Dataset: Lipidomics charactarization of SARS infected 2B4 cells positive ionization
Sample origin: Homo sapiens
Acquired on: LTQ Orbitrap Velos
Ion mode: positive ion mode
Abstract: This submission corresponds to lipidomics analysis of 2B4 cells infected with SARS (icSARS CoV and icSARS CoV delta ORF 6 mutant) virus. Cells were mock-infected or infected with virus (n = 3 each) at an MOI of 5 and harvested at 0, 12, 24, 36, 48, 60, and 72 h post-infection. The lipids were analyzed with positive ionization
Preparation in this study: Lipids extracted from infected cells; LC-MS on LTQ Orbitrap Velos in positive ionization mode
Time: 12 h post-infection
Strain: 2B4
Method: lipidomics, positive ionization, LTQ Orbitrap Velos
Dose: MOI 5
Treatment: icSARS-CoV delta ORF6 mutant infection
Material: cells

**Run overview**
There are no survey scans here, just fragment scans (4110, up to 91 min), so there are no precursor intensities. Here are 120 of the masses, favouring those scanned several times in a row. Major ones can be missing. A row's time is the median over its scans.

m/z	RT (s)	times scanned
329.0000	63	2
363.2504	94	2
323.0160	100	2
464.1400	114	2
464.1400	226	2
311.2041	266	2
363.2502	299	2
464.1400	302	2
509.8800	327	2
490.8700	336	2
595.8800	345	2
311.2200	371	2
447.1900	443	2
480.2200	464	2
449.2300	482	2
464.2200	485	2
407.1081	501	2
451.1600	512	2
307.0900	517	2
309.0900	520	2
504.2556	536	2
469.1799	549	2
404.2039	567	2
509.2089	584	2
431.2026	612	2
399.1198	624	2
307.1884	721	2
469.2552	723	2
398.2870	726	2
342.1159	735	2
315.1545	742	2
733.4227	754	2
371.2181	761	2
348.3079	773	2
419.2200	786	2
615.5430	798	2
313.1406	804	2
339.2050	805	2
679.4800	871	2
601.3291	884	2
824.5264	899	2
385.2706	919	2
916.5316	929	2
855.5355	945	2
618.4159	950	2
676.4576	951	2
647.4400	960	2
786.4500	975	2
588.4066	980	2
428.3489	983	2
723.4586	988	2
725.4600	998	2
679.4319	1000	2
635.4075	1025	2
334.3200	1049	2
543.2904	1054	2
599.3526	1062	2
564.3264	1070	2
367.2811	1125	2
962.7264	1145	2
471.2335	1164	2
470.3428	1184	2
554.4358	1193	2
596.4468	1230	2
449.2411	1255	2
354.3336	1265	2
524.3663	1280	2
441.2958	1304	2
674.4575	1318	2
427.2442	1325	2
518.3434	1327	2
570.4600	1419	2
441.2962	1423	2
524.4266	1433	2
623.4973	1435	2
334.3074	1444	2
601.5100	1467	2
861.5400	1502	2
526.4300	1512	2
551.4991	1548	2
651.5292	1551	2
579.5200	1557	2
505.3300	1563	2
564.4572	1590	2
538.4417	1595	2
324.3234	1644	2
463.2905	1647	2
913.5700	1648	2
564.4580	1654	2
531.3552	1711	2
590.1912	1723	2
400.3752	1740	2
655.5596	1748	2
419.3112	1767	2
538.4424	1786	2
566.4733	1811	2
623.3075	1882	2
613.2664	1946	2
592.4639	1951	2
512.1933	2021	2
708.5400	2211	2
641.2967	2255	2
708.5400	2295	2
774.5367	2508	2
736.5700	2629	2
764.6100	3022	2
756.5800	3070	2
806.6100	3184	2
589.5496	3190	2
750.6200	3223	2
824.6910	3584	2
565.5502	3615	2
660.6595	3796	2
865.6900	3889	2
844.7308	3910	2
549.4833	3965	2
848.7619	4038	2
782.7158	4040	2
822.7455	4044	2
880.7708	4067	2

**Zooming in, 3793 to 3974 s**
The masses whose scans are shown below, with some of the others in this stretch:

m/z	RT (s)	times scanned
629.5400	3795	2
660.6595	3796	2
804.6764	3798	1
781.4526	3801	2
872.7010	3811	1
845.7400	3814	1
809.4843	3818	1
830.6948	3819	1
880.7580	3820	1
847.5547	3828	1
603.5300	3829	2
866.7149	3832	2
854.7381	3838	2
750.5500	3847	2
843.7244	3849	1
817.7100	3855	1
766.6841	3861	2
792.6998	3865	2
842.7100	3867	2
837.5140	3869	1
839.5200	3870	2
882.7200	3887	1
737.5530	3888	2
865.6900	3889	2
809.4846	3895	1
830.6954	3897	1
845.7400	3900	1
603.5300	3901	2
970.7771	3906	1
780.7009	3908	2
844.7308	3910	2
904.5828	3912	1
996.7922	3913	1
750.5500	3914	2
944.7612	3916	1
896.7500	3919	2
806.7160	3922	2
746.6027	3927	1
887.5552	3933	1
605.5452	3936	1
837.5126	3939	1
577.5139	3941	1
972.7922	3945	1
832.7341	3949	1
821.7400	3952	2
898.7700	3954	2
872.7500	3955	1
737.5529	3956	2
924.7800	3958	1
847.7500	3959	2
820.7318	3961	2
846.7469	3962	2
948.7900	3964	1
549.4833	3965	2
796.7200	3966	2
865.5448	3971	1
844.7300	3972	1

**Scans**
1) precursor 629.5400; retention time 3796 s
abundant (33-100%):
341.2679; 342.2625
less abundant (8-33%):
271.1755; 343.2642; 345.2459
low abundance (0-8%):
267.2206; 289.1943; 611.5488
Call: Tentative composition C41H71O4+. The selected precursor is its M+2 isotope peak.

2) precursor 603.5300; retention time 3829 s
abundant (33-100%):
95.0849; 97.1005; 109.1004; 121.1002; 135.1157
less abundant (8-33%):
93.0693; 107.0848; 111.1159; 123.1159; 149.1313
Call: Ion C39H71O4+, likely [M+H-H2O]+ of C39H72O5; structure open. Estimated probability 0.90.
Peak assignments:
  93.0693 C7H9+
  95.0849 C7H11+
  97.1005 C7H13+
  107.0848 C8H11+
  109.1004 C8H13+
  111.1159 C8H15+
  121.1002 C9H13+
  123.1159 C9H15+
  135.1157 C10H15+
  149.1313 C11H17+

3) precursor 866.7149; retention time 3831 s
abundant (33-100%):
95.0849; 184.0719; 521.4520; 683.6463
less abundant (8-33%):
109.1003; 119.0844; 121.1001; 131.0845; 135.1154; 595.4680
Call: Level 3: TG 52:7 | C55H92O6 | [M+NH4]+. Sum composition; the individual chains are not resolved.
Peak assignments:
  95.0849 C7H11+
  109.1003 C8H13+
  119.0844 C9H11+
  121.1001 C9H13+
  131.0845 C10H11+
  135.1154 C10H15+
  521.4520 C33H61O4+
  595.4680 C39H63O4+

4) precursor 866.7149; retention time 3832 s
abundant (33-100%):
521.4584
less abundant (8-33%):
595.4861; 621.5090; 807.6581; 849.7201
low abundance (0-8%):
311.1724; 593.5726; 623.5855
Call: Composition C55H96NO6+; not identified further. This scan alone may not settle the call.

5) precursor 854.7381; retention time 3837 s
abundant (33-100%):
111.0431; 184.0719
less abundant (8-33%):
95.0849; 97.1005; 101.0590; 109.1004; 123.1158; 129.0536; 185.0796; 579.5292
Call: Fragments with one fitting formula: 123.1158 C9H15+, 109.1004 C8H13+, 101.0590 C5H9O2+, 97.1005 C7H13+, 95.0849 C7H11+.

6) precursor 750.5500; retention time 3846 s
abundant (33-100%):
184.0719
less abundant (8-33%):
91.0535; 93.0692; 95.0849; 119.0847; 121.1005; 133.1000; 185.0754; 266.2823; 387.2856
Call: Fragments with one fitting formula: 133.1000 C10H13+, 121.1005 C9H13+, 119.0847 C9H11+, 95.0849 C7H11+, 93.0692 C7H9+, 91.0535 C7H7+. Often a marker: 91.0535 (benzyl or tropylium); isomers are possible.

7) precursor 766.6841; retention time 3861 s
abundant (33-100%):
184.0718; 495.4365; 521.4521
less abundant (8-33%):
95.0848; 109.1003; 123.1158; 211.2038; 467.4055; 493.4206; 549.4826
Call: Lipid: TG 44:1 (C47H88O6, [M+NH4]+).
Peak assignments:
  95.0848 C7H11+
  109.1003 C8H13+
  123.1158 C9H15+
  211.2038 C14H27O+
  467.4055 C29H55O4+
  493.4206 C31H57O4+
  495.4365 C31H59O4+
  521.4521 C33H61O4+
  549.4826 C35H65O4+

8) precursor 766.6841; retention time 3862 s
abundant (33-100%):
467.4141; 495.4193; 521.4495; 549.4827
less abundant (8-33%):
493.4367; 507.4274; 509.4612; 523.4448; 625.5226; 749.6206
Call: Composition C47H92NO6+; not identified further. Much of the strong signal is not assigned to this ion.

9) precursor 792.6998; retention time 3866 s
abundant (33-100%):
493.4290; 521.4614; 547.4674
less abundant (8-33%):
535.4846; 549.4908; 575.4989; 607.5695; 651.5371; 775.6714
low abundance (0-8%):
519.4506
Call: Composition C49H94NO6+; not identified further.

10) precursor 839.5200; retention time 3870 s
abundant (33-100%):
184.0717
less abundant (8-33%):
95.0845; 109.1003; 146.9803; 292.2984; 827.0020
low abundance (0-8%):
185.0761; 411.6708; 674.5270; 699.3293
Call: Fragments with one fitting formula: 109.1003 C8H13+, 95.0845 C7H11+.

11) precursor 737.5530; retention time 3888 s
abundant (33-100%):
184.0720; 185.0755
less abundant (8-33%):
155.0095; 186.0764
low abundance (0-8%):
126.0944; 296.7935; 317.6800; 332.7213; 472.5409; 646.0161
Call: Likely the lipid SM 37:5;O2 (C42H77N2O6P, [M+H]+). Estimated probability 0.74.
Peak assignments:
  155.0095 C3H8O5P+
  184.0720 C5H15NO4P+

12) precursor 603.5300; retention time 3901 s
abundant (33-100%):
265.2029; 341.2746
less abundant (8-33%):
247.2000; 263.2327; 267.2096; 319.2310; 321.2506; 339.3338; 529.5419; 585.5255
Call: Composition C39H71O4+; not identified further. This scan alone may not settle the call.

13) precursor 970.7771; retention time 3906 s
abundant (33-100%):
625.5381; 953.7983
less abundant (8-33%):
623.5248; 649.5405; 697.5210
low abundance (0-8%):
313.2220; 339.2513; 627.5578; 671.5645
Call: Tentative composition C63H104NO6+. This scan alone may not settle the call. Estimated probability 0.79.
Peak assignments:
  339.2513 C20H35O4+
  623.5248 C41H69NO3+•
  649.5405 C43H71NO3+•
  697.5210 C43H71NO6+•

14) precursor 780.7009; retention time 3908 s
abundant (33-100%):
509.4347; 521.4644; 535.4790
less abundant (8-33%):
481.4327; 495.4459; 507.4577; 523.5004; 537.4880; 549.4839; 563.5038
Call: Tentative composition C48H94NO6+.

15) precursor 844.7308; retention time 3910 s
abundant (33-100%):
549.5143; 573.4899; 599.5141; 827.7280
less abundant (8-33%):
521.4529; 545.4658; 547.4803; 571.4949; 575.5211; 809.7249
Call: Composition C53H98NO6+; not identified further. Estimated probability 0.95.
Peak assignments:
  521.4529 C33H61O4+
  575.5211 C34H71O6+
  827.7280 C53H97NO5+•

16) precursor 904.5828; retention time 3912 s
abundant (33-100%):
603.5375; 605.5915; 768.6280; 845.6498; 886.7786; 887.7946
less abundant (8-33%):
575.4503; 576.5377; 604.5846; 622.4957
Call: Tentative composition C47H87NO13P+. This scan alone may not settle the call.

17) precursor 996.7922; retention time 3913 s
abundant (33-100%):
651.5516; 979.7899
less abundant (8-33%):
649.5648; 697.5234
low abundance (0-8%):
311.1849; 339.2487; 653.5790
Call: Tentative composition C65H106NO6+. Estimated probability 0.79.
Peak assignments:
  339.2487 C20H35O4+
  649.5648 C48H73+
  651.5516 C40H75O6+
  653.5790 C44H77O3+
  697.5234 C43H71NO6+•
  979.7899 C65H105NO5+•

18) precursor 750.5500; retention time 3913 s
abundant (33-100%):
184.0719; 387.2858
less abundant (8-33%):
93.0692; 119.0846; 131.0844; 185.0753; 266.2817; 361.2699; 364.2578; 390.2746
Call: Fragments with one fitting formula: 131.0844 C10H11+, 119.0846 C9H11+, 93.0692 C7H9+.

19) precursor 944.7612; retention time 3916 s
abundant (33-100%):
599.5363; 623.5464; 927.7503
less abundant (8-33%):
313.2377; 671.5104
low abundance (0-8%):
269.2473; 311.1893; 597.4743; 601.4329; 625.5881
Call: Tentative composition C61H102NO6+. Estimated probability 0.86.
Peak assignments:
  313.2377 C21H31NO+•
  599.5363 C40H71O3+
  625.5881 C43H77O2+
  671.5104 C41H69NO6+•

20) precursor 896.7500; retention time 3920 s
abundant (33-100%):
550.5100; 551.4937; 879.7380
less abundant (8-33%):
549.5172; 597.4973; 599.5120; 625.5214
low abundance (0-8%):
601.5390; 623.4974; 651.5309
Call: Tentative composition C57H100NO6+. The selected precursor is its M+2 isotope peak.

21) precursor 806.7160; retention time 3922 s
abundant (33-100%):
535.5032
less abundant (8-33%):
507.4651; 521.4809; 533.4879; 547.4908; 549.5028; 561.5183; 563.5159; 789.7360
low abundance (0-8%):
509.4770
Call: Tentative composition C50H96NO6+.
Peak assignments:
  533.4879 C35H65O3+
  535.5032 C35H67O3+
  547.4908 C32H67O6+
  561.5183 C37H69O3+

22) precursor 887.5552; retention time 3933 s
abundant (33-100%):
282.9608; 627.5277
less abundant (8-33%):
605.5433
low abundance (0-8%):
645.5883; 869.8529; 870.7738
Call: Likely the lipid PI 38:4 (C47H83O13P, [M+H]+). Estimated probability 0.73.
Peak assignments:
  605.5433 C39H73O4+
  627.5277 C41H71O4+

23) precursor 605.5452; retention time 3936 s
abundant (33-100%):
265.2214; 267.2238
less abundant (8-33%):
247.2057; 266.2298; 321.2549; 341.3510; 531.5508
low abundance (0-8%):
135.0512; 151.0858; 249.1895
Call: Tentative composition C39H73O4+. This scan alone may not settle the call.

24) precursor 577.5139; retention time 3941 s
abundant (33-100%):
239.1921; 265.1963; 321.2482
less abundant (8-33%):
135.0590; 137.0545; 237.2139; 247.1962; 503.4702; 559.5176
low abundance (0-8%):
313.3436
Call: Tentative composition C37H69O4+. This scan alone may not settle the call.

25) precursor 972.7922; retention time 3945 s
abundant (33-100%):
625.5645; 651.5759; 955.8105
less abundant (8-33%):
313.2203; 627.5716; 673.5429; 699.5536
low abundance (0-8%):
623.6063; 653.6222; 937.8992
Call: Tentative composition C63H106NO6+. This scan alone may not settle the call. Estimated probability 0.72.
Peak assignments:
  623.6063 C44H79O+
  625.5645 C46H73+

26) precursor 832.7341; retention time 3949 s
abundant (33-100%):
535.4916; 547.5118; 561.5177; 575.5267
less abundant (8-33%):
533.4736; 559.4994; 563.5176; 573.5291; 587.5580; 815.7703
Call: Tentative composition C52H98NO6+. Estimated probability 0.56.
Peak assignments:
  533.4736 C31H65O6+
  561.5177 C37H69O3+
  587.5580 C36H75O5+

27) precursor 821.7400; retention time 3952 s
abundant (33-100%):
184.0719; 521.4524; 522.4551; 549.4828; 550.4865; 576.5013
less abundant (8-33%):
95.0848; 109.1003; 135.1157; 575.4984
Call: Fragments with one fitting formula: 135.1157 C10H15+, 109.1003 C8H13+, 95.0848 C7H11+.

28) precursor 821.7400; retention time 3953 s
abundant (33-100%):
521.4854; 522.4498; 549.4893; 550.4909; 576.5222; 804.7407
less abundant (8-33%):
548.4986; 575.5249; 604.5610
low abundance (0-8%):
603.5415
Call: Tentative composition C51H98NO6+. The selected precursor is its M+1 isotope peak. Estimated probability 0.56.

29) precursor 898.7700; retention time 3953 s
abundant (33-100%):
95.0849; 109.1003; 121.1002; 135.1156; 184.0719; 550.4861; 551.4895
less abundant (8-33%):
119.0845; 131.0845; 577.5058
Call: Fragments with one fitting formula: 135.1156 C10H15+, 131.0845 C10H11+, 121.1002 C9H13+, 119.0845 C9H11+, 109.1003 C8H13+, 95.0849 C7H11+.

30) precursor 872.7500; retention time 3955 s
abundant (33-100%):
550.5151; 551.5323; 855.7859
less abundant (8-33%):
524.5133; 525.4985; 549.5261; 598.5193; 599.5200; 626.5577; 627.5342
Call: Tentative composition C55H100NO6+. The selected precursor is its M+2 isotope peak.

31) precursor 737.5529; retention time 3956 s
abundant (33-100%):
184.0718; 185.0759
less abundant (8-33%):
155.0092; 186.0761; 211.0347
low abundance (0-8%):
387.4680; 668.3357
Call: Likely the lipid SM 37:5;O2 (C42H77N2O6P, [M+H]+). Estimated probability 0.77.
Peak assignments:
  155.0092 C3H8O5P+
  184.0718 C5H15NO4P+
  211.0347 C6H12O6P+

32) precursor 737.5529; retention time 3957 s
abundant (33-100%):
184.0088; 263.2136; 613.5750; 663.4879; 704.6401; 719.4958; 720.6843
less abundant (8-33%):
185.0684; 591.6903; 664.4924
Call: Tentative composition C42H78N2O6P+. This scan alone may not settle the call.

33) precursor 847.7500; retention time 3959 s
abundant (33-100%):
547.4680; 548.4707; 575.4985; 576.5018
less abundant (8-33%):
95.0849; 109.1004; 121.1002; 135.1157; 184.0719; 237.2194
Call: Composition C53H100NO6+; not identified further. Estimated probability 0.98. Class: Glycerolipids. The selected precursor is its M+1 isotope peak.

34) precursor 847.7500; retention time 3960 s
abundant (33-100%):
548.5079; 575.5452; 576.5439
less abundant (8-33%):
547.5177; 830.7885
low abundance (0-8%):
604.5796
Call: Tentative composition C53H100NO6+. The selected precursor is its M+1 isotope peak.

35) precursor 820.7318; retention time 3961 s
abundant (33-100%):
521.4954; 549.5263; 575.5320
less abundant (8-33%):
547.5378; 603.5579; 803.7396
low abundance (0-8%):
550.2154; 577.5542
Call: Composition C51H98NO6+; not identified further. This scan alone may not settle the call.

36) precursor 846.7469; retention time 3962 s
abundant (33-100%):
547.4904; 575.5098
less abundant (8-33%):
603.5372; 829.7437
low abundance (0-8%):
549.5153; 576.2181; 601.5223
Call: Composition C53H100NO6+; not identified further. This scan alone may not settle the call. Estimated probability 0.91.
Peak assignments:
  547.4904 C32H67O6+
  829.7437 C53H99NO5+•

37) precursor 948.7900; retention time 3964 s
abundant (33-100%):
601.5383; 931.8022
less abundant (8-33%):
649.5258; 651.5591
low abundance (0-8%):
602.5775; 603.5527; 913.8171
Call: Tentative composition C61H106NO6+. This scan alone may not settle the call.

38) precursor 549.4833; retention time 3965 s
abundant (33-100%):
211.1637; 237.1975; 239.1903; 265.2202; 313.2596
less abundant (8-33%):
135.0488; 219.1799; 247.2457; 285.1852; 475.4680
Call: Composition C35H65O4+; not identified further. This scan alone may not settle the call.

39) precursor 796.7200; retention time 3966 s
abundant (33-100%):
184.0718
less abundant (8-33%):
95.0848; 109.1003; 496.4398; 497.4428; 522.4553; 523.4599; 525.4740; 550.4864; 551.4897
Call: Fragments with one fitting formula: 109.1003 C8H13+, 95.0848 C7H11+.

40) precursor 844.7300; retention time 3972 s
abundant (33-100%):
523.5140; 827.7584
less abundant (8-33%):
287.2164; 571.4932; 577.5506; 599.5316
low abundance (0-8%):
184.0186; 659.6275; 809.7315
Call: Tentative composition C53H98NO6+. This scan alone may not settle the call.

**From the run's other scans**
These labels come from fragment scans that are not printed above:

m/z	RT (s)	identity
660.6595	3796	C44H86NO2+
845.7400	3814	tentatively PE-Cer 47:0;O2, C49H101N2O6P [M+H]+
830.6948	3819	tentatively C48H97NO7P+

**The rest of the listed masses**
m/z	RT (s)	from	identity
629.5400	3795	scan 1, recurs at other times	perhaps an isotope peak of C41H71O4+ (perhaps background, or a peak's tail)
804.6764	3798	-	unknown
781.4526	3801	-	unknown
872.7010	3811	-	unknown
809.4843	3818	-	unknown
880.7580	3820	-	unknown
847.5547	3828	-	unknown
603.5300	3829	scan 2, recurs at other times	probably C39H72O5 [M+H-H2O]+ (perhaps background, or a peak's tail)
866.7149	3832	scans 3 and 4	TG 52:7, C55H92O6 [M+NH4]+
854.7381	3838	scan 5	unknown
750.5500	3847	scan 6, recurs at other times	unknown (perhaps background, or a peak's tail)
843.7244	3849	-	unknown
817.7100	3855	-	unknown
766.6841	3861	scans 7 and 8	TG 44:1, C47H88O6 [M+NH4]+
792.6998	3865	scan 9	probably C49H94NO6+
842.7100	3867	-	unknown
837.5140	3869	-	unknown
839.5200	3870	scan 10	unknown
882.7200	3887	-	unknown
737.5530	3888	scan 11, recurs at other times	likely SM 37:5;O2, C42H77N2O6P [M+H]+ (perhaps background, or a peak's tail)
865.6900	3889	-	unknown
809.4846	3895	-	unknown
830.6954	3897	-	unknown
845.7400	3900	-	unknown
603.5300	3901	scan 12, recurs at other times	probably C39H71O4+ (perhaps background, or a peak's tail)
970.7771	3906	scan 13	tentatively C63H104NO6+
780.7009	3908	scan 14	tentatively C48H94NO6+
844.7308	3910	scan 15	C53H98NO6+
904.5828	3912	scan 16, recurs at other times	tentatively C47H87NO13P+ (perhaps background, or a peak's tail)
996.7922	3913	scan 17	tentatively C65H106NO6+
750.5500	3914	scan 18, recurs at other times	unknown (perhaps background, or a peak's tail)
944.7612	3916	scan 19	tentatively C61H102NO6+
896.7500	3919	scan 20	perhaps an isotope peak of C57H100NO6+
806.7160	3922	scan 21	tentatively C50H96NO6+
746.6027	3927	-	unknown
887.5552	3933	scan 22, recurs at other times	likely PI 38:4, C47H83O13P [M+H]+ (perhaps background, or a peak's tail)
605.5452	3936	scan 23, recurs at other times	tentatively C39H73O4+ (perhaps background, or a peak's tail)
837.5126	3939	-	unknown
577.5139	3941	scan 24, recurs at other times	tentatively C37H69O4+ (perhaps background, or a peak's tail)
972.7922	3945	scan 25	tentatively C63H106NO6+
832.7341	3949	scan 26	tentatively C52H98NO6+
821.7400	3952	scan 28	perhaps an isotope peak of C51H98NO6+
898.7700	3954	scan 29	unknown
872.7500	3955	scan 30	perhaps an isotope peak of C55H100NO6+
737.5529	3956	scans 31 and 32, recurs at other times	likely SM 37:5;O2, C42H77N2O6P [M+H]+ (perhaps background, or a peak's tail)
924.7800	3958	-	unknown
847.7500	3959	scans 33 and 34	perhaps an isotope peak of C53H100NO6+
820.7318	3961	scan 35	probably C51H98NO6+
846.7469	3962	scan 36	probably C53H100NO6+
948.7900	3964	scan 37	tentatively C61H106NO6+
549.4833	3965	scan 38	probably C35H65O4+
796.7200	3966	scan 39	unknown
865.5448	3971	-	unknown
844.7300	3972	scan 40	tentatively C53H98NO6+